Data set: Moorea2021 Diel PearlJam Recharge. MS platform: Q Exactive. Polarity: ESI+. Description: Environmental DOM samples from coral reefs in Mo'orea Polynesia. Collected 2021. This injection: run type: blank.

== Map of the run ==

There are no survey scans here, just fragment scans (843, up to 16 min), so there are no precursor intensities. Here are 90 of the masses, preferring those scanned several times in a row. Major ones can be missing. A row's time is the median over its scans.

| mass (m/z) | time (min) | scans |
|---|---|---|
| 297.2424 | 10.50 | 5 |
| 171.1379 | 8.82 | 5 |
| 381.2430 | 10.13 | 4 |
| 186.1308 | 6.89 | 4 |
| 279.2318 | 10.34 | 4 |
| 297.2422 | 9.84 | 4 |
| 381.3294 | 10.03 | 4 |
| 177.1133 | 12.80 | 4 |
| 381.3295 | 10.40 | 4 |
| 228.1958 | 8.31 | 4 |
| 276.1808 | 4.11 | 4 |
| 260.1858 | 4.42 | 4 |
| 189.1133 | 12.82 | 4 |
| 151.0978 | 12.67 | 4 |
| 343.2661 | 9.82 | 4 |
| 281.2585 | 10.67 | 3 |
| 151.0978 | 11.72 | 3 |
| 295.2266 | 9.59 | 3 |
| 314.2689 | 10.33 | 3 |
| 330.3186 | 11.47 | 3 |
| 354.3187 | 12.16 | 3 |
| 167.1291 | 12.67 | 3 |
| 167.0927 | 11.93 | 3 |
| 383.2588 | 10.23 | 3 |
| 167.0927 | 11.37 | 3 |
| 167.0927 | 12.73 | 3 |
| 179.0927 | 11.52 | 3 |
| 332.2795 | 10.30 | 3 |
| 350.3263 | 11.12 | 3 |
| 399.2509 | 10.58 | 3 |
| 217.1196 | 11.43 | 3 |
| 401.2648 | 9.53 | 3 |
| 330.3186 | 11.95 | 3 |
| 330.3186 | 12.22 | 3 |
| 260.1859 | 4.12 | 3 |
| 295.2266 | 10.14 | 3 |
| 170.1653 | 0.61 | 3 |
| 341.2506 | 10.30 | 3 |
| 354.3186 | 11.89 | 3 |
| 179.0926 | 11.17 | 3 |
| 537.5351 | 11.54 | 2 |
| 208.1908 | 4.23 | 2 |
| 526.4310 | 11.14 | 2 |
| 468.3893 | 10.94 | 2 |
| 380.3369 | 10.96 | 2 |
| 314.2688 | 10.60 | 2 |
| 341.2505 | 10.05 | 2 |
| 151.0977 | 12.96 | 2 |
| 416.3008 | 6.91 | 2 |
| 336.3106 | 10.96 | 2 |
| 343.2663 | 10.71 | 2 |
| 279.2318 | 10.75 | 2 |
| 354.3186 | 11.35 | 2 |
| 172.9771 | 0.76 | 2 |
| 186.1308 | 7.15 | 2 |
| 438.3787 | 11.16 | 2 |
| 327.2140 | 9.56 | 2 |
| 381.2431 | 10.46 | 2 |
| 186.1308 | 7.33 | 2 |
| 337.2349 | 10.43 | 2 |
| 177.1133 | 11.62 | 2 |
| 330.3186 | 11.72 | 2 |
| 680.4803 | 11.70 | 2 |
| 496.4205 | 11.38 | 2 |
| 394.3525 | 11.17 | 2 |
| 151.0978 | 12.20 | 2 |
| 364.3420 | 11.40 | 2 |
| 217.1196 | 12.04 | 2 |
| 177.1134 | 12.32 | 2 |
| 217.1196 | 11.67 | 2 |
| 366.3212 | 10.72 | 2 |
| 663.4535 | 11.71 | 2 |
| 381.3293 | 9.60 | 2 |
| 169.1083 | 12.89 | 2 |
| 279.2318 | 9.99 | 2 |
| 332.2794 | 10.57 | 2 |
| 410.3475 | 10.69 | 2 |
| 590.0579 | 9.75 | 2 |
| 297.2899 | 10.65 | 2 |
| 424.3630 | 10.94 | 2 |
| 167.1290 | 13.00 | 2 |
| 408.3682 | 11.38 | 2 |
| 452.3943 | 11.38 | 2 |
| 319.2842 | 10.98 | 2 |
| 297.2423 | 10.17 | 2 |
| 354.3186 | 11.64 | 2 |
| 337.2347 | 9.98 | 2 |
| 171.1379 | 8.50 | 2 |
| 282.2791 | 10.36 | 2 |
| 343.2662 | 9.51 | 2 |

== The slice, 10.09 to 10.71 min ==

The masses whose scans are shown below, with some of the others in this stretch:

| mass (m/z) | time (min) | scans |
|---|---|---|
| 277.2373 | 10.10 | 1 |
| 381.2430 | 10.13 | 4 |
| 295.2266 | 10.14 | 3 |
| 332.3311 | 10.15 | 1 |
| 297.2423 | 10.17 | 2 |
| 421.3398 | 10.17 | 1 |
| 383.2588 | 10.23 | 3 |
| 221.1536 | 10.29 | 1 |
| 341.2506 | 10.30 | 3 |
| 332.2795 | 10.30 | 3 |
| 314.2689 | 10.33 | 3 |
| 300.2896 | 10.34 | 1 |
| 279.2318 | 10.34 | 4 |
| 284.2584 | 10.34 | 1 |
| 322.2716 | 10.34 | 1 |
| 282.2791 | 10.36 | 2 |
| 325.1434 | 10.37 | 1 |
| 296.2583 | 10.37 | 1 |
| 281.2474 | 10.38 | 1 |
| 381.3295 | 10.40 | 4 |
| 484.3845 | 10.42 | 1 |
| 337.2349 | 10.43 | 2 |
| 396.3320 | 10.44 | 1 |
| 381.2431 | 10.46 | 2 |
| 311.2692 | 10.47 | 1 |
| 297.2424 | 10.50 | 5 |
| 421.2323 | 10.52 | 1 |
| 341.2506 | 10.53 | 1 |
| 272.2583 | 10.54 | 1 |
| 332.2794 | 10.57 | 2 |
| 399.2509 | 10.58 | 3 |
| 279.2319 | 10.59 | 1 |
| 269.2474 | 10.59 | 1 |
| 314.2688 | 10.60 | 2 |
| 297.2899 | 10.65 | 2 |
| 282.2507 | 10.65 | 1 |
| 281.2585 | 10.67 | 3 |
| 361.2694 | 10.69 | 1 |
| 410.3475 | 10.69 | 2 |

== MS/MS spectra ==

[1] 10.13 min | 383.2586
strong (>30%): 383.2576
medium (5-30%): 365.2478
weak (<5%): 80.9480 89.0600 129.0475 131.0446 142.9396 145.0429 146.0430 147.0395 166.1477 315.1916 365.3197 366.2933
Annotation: Mass differences fit H2O to 365.2478. Small ions: 89.0600 C4H9O2+. Candidate ion formulas, none certain: C25H35O3+ 0.50. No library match.

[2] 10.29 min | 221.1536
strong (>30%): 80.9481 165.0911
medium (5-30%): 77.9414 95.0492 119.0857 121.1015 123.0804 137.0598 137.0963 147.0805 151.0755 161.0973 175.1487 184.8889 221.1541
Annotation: Tentatively 2,6-Di-tert-butyl-1,4-benzoquinone, CC(C)(C)C1=CC(=O)C=C(C(C)(C)C)C1=O (C14H20O2, [M+H]+). Estimated probability 0.61.
Assigned peaks:
- 95.0492 C6H7O+
- 119.0857 C9H11+
- 121.1015 C9H13+
- 123.0804 C8H11O+ loss of C6H10O
- 137.0598 C8H9O2+ loss of C6H12
- 137.0963 C9H13O+ loss of C5H8O
- 147.0805 C10H11O+ loss of C4H10O
- 151.0755 C9H11O2+ loss of C5H10
- 165.0911 C10H13O2+ loss of C4H8
- 175.1487 C13H19+ loss of CH2O2
- 221.1541 precursor
Chance of each structure for C14H20O2 [M+H]+:
- 2,6-Di-tert-butyl-1,4-benzoquinone, CC(C)(C)C1=CC(=O)C=C(C(C)(C)C)C1=O: 0.61
- CC(C)(C)C1=CC(=O)C(C(C)(C)C)=CC1=O: 0.07
- 2,2,5,7,8-Pentamethyl-6-chromanol, Cc1c(C)c2c(c(C)c1O)CCC(C)(C)O2: 0.06
- 2,6-di(butan-2-yl)cyclohexa-2,5-diene-1,4-dione, CCC(C)C1=CC(=O)C=C(C(C)CC)C1=O: 0.04
- something else: 0.22

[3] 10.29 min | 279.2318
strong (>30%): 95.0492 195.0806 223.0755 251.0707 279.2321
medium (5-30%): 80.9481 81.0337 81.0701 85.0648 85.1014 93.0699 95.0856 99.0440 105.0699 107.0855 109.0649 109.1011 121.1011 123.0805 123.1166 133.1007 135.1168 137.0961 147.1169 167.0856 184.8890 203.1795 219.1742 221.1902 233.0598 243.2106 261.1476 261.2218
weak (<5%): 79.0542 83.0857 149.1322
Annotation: Ion formula C18H31O2+; adduct and structure open. Estimated probability 1.00.
Assigned peaks:
- 79.0542 C6H7+
- 81.0337 C5H5O+
- 81.0701 C6H9+
- 83.0857 C6H11+
- 85.0648 C5H9O+
- 85.1014 C6H13+
- 93.0699 C7H9+
- 95.0492 C6H7O+
- 95.0856 C7H11+
- 99.0440 C5H7O2+
- 105.0699 C8H9+
- 107.0855 C8H11+
- 109.0649 C7H9O+
- 109.1011 C8H13+
- 121.1011 C9H13+
- 123.0805 C8H11O+
- 123.1166 C9H15+
- 133.1007 C10H13+
- 135.1168 C10H15+
- 137.0961 C9H13O+
- 147.1169 C11H15+
- 149.1322 C11H17+
- 203.1795 C15H23+ loss of C3H8O2
- 219.1742 C15H23O+ loss of C3H8O
- 221.1902 C15H25O+ loss of C3H6O
- 243.2106 C18H27+ loss of 2 H2O
- 261.2218 C18H29O+ loss of H2O
- 279.2321 precursor

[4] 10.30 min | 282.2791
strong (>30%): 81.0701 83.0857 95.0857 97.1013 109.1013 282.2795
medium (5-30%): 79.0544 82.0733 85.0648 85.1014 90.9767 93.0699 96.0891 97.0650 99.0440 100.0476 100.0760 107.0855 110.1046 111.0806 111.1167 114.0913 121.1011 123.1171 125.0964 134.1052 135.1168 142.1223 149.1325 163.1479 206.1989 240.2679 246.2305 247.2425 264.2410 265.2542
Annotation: Ion formula C18H36NO+; adduct and structure open. Estimated probability 1.00.
Assigned peaks:
- 79.0544 C6H7+
- 81.0701 C6H9+
- 83.0857 C6H11+
- 85.0648 C5H9O+
- 85.1014 C6H13+
- 93.0699 C7H9+
- 95.0857 C7H11+
- 97.0650 C6H9O+
- 97.1013 C7H13+
- 100.0760 C5H10NO+
- 107.0855 C8H11+
- 109.1013 C8H13+
- 111.0806 C7H11O+
- 111.1167 C8H15+
- 114.0913 C6H12NO+
- 121.1011 C9H13+
- 123.1171 C9H15+
- 125.0964 C8H13O+
- 135.1168 C10H15+
- 142.1223 C8H16NO+
- 149.1325 C11H17+
- 240.2679 C16H34N+ loss of C2H2O
- 247.2425 C18H31+ loss of H2O + NH3
- 282.2795 precursor

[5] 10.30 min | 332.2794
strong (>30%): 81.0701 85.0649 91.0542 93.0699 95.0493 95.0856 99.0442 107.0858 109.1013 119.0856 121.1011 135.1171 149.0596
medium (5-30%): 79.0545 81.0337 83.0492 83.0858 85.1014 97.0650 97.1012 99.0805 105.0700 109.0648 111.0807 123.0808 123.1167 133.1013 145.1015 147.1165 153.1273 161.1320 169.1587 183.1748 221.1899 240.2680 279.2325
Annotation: Ion C18H38NO4+, likely [M+NH4]+ of C18H34O4; structure open. Estimated probability 0.91.
Assigned peaks:
- 79.0545 C6H7+
- 81.0337 C5H5O+
- 81.0701 C6H9+
- 83.0492 C5H7O+
- 83.0858 C6H11+
- 85.0649 C5H9O+
- 85.1014 C6H13+
- 91.0542 C7H7+
- 93.0699 C7H9+
- 95.0493 C6H7O+
- 95.0856 C7H11+
- 97.0650 C6H9O+
- 97.1012 C7H13+
- 99.0442 C5H7O2+
- 99.0805 C6H11O+
- 105.0700 C8H9+
- 107.0858 C8H11+
- 109.0648 C7H9O+
- 109.1013 C8H13+
- 111.0807 C7H11O+
- 119.0856 C9H11+
- 121.1011 C9H13+
- 123.0808 C8H11O+
- 123.1167 C9H15+
- 133.1013 C10H13+
- 135.1171 C10H15+
- 145.1015 C11H13+
- 147.1165 C11H15+
- 153.1273 C10H17O+
- 161.1320 C12H17+
- 169.1587 C11H21O+
- 183.1748 C12H23O+
- 221.1899 C15H25O+
- 240.2680 C16H34N+ loss of C2H4O4
- 279.2325 C18H31O2+ loss of 2 H2O + NH3

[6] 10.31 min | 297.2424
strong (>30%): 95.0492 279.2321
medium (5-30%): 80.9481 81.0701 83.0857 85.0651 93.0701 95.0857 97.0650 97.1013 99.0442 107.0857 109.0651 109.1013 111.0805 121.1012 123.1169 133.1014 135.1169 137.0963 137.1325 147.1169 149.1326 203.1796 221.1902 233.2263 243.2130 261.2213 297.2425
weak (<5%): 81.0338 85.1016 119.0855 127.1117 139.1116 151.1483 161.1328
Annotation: Ion formula C18H33O3+; adduct and structure open. Estimated probability 0.98.
Assigned peaks:
- 81.0338 C5H5O+
- 81.0701 C6H9+
- 83.0857 C6H11+
- 85.0651 C5H9O+
- 93.0701 C7H9+
- 95.0492 C6H7O+
- 95.0857 C7H11+
- 97.0650 C6H9O+
- 97.1013 C7H13+
- 99.0442 C5H7O2+
- 107.0857 C8H11+
- 109.0651 C7H9O+
- 109.1013 C8H13+
- 111.0805 C7H11O+
- 119.0855 C9H11+
- 121.1012 C9H13+
- 123.1169 C9H15+
- 127.1117 C8H15O+
- 133.1014 C10H13+
- 135.1169 C10H15+
- 137.0963 C9H13O+
- 137.1325 C10H17+
- 147.1169 C11H15+
- 149.1326 C11H17+
- 161.1328 C12H17+
- 203.1796 C15H23+
- 221.1902 C15H25O+ loss of C3H8O2
- 233.2263 C17H29+ loss of CH2O2 + H2O
- 261.2213 C18H29O+ loss of 2 H2O
- 279.2321 C18H31O2+ loss of H2O
- 297.2425 precursor
Chance of each structure for C18H32O3 [M+H]+:
- CCCCCCCCCCC(=O)CCC(=O)CCC(C)=O (in silico): 0.10
- octadecane-3,6,9-trione, CCCCCCCCCC(=O)CCC(=O)CCC(=O)CC: 0.03
- something else: 0.87

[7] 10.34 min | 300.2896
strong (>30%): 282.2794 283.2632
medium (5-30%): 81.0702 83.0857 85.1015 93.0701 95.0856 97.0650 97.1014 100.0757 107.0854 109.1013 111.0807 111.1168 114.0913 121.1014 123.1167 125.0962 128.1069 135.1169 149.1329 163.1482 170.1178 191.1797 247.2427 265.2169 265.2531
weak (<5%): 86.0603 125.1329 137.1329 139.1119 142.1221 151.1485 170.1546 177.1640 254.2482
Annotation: Ion formula C18H38NO2+; adduct and structure open. Estimated probability 1.00.
Assigned peaks:
- 81.0702 C6H9+
- 83.0857 C6H11+
- 85.1015 C6H13+
- 93.0701 C7H9+
- 95.0856 C7H11+
- 97.0650 C6H9O+
- 97.1014 C7H13+
- 107.0854 C8H11+
- 109.1013 C8H13+
- 111.0807 C7H11O+
- 111.1168 C8H15+
- 121.1014 C9H13+
- 123.1167 C9H15+
- 125.0962 C8H13O+
- 125.1329 C9H17+
- 135.1169 C10H15+
- 137.1329 C10H17+
- 139.1119 C9H15O+
- 149.1329 C11H17+
- 151.1485 C11H19+
- 163.1482 C12H19+
- 247.2427 C18H31+ loss of 2 H2O + NH3
- 265.2531 C18H33O+ loss of H2O + NH3
- 282.2794 C18H36NO+ loss of H2O
- 283.2632 C18H35O2+ loss of NH3

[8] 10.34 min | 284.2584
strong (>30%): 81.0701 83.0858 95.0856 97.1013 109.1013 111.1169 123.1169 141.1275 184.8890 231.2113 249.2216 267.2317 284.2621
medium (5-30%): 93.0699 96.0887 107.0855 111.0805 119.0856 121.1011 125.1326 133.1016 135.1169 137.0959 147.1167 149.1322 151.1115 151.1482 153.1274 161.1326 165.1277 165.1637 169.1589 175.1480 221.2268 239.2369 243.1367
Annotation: Ion formula C17H34NO2+; adduct and structure open. Estimated probability 1.00.
Assigned peaks:
- 81.0701 C6H9+
- 83.0858 C6H11+
- 93.0699 C7H9+
- 95.0856 C7H11+
- 97.1013 C7H13+
- 107.0855 C8H11+
- 109.1013 C8H13+
- 111.0805 C7H11O+
- 111.1169 C8H15+
- 119.0856 C9H11+
- 121.1011 C9H13+
- 123.1169 C9H15+
- 125.1326 C9H17+
- 133.1016 C10H13+
- 135.1169 C10H15+
- 137.0959 C9H13O+
- 141.1275 C9H17O+
- 147.1167 C11H15+
- 149.1322 C11H17+
- 151.1115 C10H15O+
- 151.1482 C11H19+
- 153.1274 C10H17O+
- 165.1637 C12H21+
- 169.1589 C11H21O+
- 221.2268 C16H29+ loss of CH5NO2
- 231.2113 C17H27+ loss of 2 H2O + NH3
- 239.2369 C16H31O+ loss of CH3NO
- 249.2216 C17H29O+ loss of H2O + NH3
- 267.2317 C17H31O2+ loss of NH3

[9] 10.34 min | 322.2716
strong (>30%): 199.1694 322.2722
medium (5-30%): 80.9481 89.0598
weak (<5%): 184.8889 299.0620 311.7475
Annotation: Ion formula C18H37NNaO2+; adduct and structure open. Another ion of the same compound would help confirm this. Estimated probability 0.98.
Assigned peaks:
- 199.1694 C12H23O2+
- 322.2722 precursor

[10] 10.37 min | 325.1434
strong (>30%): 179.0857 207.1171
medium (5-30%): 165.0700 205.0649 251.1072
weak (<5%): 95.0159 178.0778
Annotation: Ion C20H21O4+, likely [M+H]+ of C20H20O4; structure open. Estimated probability 0.95.
Assigned peaks:
- 165.0700 C13H9+
- 179.0857 C14H11+
- 205.0649 C15H9O+
- 207.1171 C16H15+
- 251.1072 C17H15O2+ loss of C3H6O2

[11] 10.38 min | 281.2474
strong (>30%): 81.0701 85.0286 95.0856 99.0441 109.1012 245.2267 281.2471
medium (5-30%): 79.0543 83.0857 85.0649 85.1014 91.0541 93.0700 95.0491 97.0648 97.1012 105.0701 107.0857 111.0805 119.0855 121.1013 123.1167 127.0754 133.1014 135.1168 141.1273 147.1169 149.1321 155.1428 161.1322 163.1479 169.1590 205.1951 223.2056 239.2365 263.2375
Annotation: Ion formula C18H33O2+; adduct and structure open. Estimated probability 1.00.
Assigned peaks:
- 79.0543 C6H7+
- 81.0701 C6H9+
- 83.0857 C6H11+
- 85.0286 C4H5O2+
- 85.0649 C5H9O+
- 85.1014 C6H13+
- 91.0541 C7H7+
- 93.0700 C7H9+
- 95.0491 C6H7O+
- 95.0856 C7H11+
- 97.0648 C6H9O+
- 97.1012 C7H13+
- 99.0441 C5H7O2+
- 105.0701 C8H9+
- 107.0857 C8H11+
- 109.1012 C8H13+
- 111.0805 C7H11O+
- 119.0855 C9H11+
- 121.1013 C9H13+
- 123.1167 C9H15+
- 127.0754 C7H11O2+
- 133.1014 C10H13+
- 135.1168 C10H15+
- 141.1273 C9H17O+
- 147.1169 C11H15+
- 149.1321 C11H17+
- 155.1428 C10H19O+
- 163.1479 C12H19+
- 169.1590 C11H21O+
- 205.1951 C15H25+ loss of C3H8O2
- 223.2056 C15H27O+ loss of C3H6O
- 239.2365 C16H31O+ loss of C2H2O
- 245.2267 C18H29+ loss of 2 H2O
- 263.2375 C18H31O+ loss of H2O
- 281.2471 precursor
Chance of each structure for C18H32O2 [M+H]+:
- octadec-9-ene-2,5-dione, CCCCCCCCC=CCCCC(=O)CCC(C)=O: 0.06
- something else: 0.94

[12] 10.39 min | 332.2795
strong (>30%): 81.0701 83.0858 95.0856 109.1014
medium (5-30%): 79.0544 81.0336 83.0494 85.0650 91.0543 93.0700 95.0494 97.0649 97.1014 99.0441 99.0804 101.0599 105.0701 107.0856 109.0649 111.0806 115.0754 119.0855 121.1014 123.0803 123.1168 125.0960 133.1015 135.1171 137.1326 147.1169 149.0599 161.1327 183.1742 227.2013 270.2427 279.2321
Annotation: Ion C18H38NO4+, likely [M+NH4]+ of C18H34O4; structure open. Estimated probability 0.91.
Assigned peaks:
- 79.0544 C6H7+
- 81.0336 C5H5O+
- 81.0701 C6H9+
- 83.0494 C5H7O+
- 83.0858 C6H11+
- 85.0650 C5H9O+
- 91.0543 C7H7+
- 93.0700 C7H9+
- 95.0494 C6H7O+
- 95.0856 C7H11+
- 97.0649 C6H9O+
- 97.1014 C7H13+
- 99.0441 C5H7O2+
- 99.0804 C6H11O+
- 101.0599 C5H9O2+
- 105.0701 C8H9+
- 107.0856 C8H11+
- 109.0649 C7H9O+
- 109.1014 C8H13+
- 111.0806 C7H11O+
- 115.0754 C6H11O2+
- 119.0855 C9H11+
- 121.1014 C9H13+
- 123.0803 C8H11O+
- 123.1168 C9H15+
- 125.0960 C8H13O+
- 133.1015 C10H13+
- 135.1171 C10H15+
- 137.1326 C10H17+
- 147.1169 C11H15+
- 161.1327 C12H17+
- 183.1742 C12H23O+
- 227.2013 C14H27O2+
- 270.2427 C16H32NO2+ loss of C2H6O2
- 279.2321 C18H31O2+ loss of 2 H2O + NH3

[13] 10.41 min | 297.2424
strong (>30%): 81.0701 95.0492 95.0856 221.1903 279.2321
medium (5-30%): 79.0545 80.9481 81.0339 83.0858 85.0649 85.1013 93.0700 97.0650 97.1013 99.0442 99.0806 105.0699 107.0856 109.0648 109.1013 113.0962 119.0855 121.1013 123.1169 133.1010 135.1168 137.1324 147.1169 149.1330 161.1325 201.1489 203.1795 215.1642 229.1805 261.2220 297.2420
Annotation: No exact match. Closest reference: FA 18:2 ([M+H-H2O]+ 263.2369), shifted by +34.0055 (+H2O2). Ion formula C18H33O3+. The link is tentative.
Assigned peaks:
- 79.0545 C6H7+
- 81.0701 C6H9+
- 83.0858 C6H11+
- 85.0649 C5H9O+
- 85.1013 C6H13+
- 93.0700 C7H9+
- 95.0856 C7H11+
- 97.0650 C6H9O+
- 97.1013 C7H13+
- 99.0806 C6H11O+
- 105.0699 C8H9+
- 107.0856 C8H11+
- 109.1013 C8H13+
- 113.0962 C7H13O+
- 119.0855 C9H11+
- 121.1013 C9H13+
- 123.1169 C9H15+
- 133.1010 C10H13+
- 135.1168 C10H15+
- 137.1324 C10H17+
- 147.1169 C11H15+
- 149.1330 C11H17+
- 161.1325 C12H17+
- 201.1489 C11H21O3+ loss of C7H12
- 203.1795 C15H23+
- 279.2321 C18H31O2+ loss of H2O
- 297.2420 precursor

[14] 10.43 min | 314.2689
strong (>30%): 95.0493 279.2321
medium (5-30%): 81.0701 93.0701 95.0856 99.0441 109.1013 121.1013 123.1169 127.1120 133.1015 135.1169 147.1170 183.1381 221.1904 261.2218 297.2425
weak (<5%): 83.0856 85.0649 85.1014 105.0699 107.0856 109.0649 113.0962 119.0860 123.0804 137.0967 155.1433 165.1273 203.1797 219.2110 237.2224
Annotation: Ion formula C18H36NO3+; adduct and structure open. Estimated probability 1.00.
Assigned peaks:
- 81.0701 C6H9+
- 85.1014 C6H13+
- 93.0701 C7H9+
- 95.0493 C6H7O+
- 95.0856 C7H11+
- 99.0441 C5H7O2+
- 105.0699 C8H9+
- 107.0856 C8H11+
- 109.1013 C8H13+
- 113.0962 C7H13O+
- 119.0860 C9H11+
- 121.1013 C9H13+
- 123.1169 C9H15+
- 127.1120 C8H15O+
- 133.1015 C10H13+
- 135.1169 C10H15+
- 147.1170 C11H15+
- 183.1381 C11H19O2+
- 219.2110 C16H27+
- 221.1904 C15H25O+
- 237.2224 C16H29O+ loss of C2H7NO2
- 261.2218 C18H29O+ loss of 2 H2O + NH3
- 279.2321 C18H31O2+ loss of H2O + NH3
- 297.2425 C18H33O3+ loss of NH3

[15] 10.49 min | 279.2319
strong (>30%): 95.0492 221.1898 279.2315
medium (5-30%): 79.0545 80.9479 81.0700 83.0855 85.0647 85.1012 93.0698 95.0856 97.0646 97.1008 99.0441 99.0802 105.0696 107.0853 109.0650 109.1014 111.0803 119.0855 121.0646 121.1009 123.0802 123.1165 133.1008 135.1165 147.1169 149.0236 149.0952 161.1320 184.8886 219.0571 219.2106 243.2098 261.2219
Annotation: Comes out with scan 5, and the two masses fit one molecule, C18H34O4, as [M+NH4]+ there and [M+H-2H2O]+ here. So this ion is probably C18H31O2+.
Assigned peaks:
- 79.0545 C6H7+
- 81.0700 C6H9+
- 83.0855 C6H11+
- 85.0647 C5H9O+
- 85.1012 C6H13+
- 93.0698 C7H9+
- 95.0492 C6H7O+
- 95.0856 C7H11+
- 97.0646 C6H9O+
- 97.1008 C7H13+
- 99.0441 C5H7O2+
- 99.0802 C6H11O+
- 105.0696 C8H9+
- 107.0853 C8H11+
- 109.0650 C7H9O+
- 109.1014 C8H13+
- 111.0803 C7H11O+
- 119.0855 C9H11+
- 121.0646 C8H9O+
- 121.1009 C9H13+
- 123.0802 C8H11O+
- 123.1165 C9H15+
- 133.1008 C10H13+
- 135.1165 C10H15+
- 147.1169 C11H15+
- 149.0952 C10H13O+
- 161.1320 C12H17+
- 219.2106 C16H27+ loss of C2H4O2
- 221.1898 C15H25O+ loss of C3H6O
- 261.2219 C18H29O+ loss of H2O
- 279.2315 precursor

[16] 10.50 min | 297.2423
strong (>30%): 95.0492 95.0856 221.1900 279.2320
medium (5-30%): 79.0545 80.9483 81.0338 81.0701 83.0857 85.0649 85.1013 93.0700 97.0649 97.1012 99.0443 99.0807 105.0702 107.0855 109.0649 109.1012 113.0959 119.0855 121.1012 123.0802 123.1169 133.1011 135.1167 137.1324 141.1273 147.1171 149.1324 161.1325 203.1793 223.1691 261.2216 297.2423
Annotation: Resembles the [M+H-H2O]+ spectrum of FA 18:2 (m/z 263.2369); the precursor differs by +H2O2. That gives C18H33O3+. The formula is firmer than the structure.
Assigned peaks:
- 79.0545 C6H7+
- 81.0701 C6H9+
- 83.0857 C6H11+
- 85.0649 C5H9O+
- 85.1013 C6H13+
- 93.0700 C7H9+
- 95.0856 C7H11+
- 97.0649 C6H9O+
- 97.1012 C7H13+
- 99.0807 C6H11O+
- 105.0702 C8H9+
- 107.0855 C8H11+
- 109.1012 C8H13+
- 113.0959 C7H13O+
- 119.0855 C9H11+
- 121.1012 C9H13+
- 123.1169 C9H15+
- 133.1011 C10H13+
- 135.1167 C10H15+
- 137.1324 C10H17+
- 141.1273 C9H17O+
- 147.1171 C11H15+
- 149.1324 C11H17+
- 161.1325 C12H17+
- 203.1793 C15H23+
- 223.1691 C14H23O2+ loss of C4H10O
- 279.2320 C18H31O2+ loss of H2O
- 297.2423 precursor

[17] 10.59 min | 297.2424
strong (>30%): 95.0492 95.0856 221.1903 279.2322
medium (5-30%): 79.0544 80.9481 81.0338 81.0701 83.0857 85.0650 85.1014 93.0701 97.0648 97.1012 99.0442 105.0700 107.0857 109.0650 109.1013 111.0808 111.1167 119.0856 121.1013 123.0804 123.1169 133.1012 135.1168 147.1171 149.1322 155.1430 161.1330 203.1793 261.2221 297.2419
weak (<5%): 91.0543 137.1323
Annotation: Ion formula C18H33O3+; adduct and structure open. Estimated probability 0.98.
Assigned peaks:
- 79.0544 C6H7+
- 81.0338 C5H5O+
- 81.0701 C6H9+
- 83.0857 C6H11+
- 85.0650 C5H9O+
- 85.1014 C6H13+
- 91.0543 C7H7+
- 93.0701 C7H9+
- 95.0492 C6H7O+
- 95.0856 C7H11+
- 97.0648 C6H9O+
- 97.1012 C7H13+
- 99.0442 C5H7O2+
- 105.0700 C8H9+
- 107.0857 C8H11+
- 109.0650 C7H9O+
- 109.1013 C8H13+
- 111.0808 C7H11O+
- 111.1167 C8H15+
- 119.0856 C9H11+
- 121.1013 C9H13+
- 123.0804 C8H11O+
- 123.1169 C9H15+
- 133.1012 C10H13+
- 135.1168 C10H15+
- 137.1323 C10H17+
- 147.1171 C11H15+
- 149.1322 C11H17+
- 155.1430 C10H19O+
- 161.1330 C12H17+
- 203.1793 C15H23+
- 221.1903 C15H25O+ loss of C3H8O2
- 261.2221 C18H29O+ loss of 2 H2O
- 279.2322 C18H31O2+ loss of H2O
- 297.2419 precursor

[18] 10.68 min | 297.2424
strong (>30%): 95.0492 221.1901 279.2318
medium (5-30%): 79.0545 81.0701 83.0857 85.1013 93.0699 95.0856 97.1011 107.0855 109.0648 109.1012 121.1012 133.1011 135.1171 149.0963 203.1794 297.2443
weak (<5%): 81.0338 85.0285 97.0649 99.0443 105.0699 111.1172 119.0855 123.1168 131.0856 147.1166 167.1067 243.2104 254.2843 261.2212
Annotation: Ion formula C18H33O3+; adduct and structure open. Estimated probability 0.98.
Assigned peaks:
- 79.0545 C6H7+
- 81.0338 C5H5O+
- 81.0701 C6H9+
- 83.0857 C6H11+
- 85.1013 C6H13+
- 93.0699 C7H9+
- 95.0492 C6H7O+
- 95.0856 C7H11+
- 97.1011 C7H13+
- 99.0443 C5H7O2+
- 107.0855 C8H11+
- 109.0648 C7H9O+
- 109.1012 C8H13+
- 111.1172 C8H15+
- 121.1012 C9H13+
- 133.1011 C10H13+
- 135.1171 C10H15+
- 149.0963 C10H13O+
- 167.1067 C10H15O2+
- 203.1794 C15H23+
- 221.1901 C15H25O+ loss of C3H8O2
- 279.2318 C18H31O2+ loss of H2O
- 297.2443 precursor

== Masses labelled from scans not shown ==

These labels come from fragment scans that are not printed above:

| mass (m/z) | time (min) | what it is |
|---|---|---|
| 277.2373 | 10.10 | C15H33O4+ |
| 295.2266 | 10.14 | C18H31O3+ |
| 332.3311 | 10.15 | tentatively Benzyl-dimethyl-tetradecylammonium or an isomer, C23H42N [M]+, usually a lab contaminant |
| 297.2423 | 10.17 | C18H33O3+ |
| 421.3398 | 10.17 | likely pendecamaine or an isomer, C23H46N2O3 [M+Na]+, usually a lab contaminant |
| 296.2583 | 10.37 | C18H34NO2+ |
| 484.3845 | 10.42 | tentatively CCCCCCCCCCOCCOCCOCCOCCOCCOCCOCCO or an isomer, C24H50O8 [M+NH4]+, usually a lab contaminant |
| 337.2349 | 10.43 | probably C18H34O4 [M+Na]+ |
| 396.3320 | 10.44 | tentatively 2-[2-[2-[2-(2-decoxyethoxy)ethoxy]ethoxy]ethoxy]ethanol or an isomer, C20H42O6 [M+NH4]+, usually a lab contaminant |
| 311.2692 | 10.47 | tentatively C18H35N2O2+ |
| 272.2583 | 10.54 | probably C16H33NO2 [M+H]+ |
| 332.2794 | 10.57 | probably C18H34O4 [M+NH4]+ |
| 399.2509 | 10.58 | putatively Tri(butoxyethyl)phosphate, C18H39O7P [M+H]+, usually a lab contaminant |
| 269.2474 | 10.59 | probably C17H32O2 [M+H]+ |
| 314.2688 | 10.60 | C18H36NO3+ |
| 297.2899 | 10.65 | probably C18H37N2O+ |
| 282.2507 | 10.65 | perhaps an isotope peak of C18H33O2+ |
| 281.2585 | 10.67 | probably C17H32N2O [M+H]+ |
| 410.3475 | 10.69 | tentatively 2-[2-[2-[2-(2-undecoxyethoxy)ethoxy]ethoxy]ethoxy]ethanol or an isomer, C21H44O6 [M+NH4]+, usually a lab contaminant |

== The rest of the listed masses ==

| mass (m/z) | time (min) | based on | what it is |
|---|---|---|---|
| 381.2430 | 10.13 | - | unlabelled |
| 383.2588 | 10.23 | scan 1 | unlabelled |
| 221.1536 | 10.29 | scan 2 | tentatively 2,6-Di-tert-butyl-1,4-benzoquinone, C14H20O2 [M+H]+, usually a lab contaminant |
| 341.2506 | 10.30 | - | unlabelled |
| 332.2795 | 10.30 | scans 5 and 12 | probably C18H34O4 [M+NH4]+ |
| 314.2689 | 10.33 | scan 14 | C18H36NO3+ |
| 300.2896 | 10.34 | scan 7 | C18H38NO2+ |
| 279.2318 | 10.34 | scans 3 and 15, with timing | probably [M+H-2H2O]+ of the molecule that gives 332.2795 (C18H34O4) |
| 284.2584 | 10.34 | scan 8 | C17H34NO2+ |
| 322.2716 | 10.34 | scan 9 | probably C18H37NNaO2+ |
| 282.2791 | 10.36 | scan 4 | C18H36NO+ |
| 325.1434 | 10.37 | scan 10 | probably C20H20O4 [M+H]+ |
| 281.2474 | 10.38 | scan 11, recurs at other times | C18H33O2+ (perhaps background, or a peak's tail) |
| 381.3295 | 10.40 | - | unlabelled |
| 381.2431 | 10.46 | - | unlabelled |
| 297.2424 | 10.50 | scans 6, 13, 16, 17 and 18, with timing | probably [M+H-H2O]+ of the molecule that gives 332.2794 (C18H34O4) |
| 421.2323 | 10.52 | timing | probably [M+Na]+ of the molecule that gives 399.2509 (putatively Tri(butoxyethyl)phosphate), usually a lab contaminant |
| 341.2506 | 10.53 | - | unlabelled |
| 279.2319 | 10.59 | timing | probably [M+H-2H2O]+ of the molecule that gives 332.2794 (C18H34O4) |
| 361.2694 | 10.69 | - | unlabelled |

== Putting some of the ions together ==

- At 10.30 min, 2 masses probably come from one molecule, C18H34O4: 332.2795 [M+NH4]+ and 279.2318 [M+H-2H2O]+.
- At 10.57 min, 3 masses probably come from one molecule, C18H34O4: 332.2794 [M+NH4]+, 297.2424 [M+H-H2O]+ and 279.2319 [M+H-2H2O]+.
- At 10.58 min, 2 masses probably come from one molecule, putatively Tri(butoxyethyl)phosphate (C18H39O7P), usually a lab contaminant: 399.2509 [M+H]+ and 421.2323 [M+Na]+.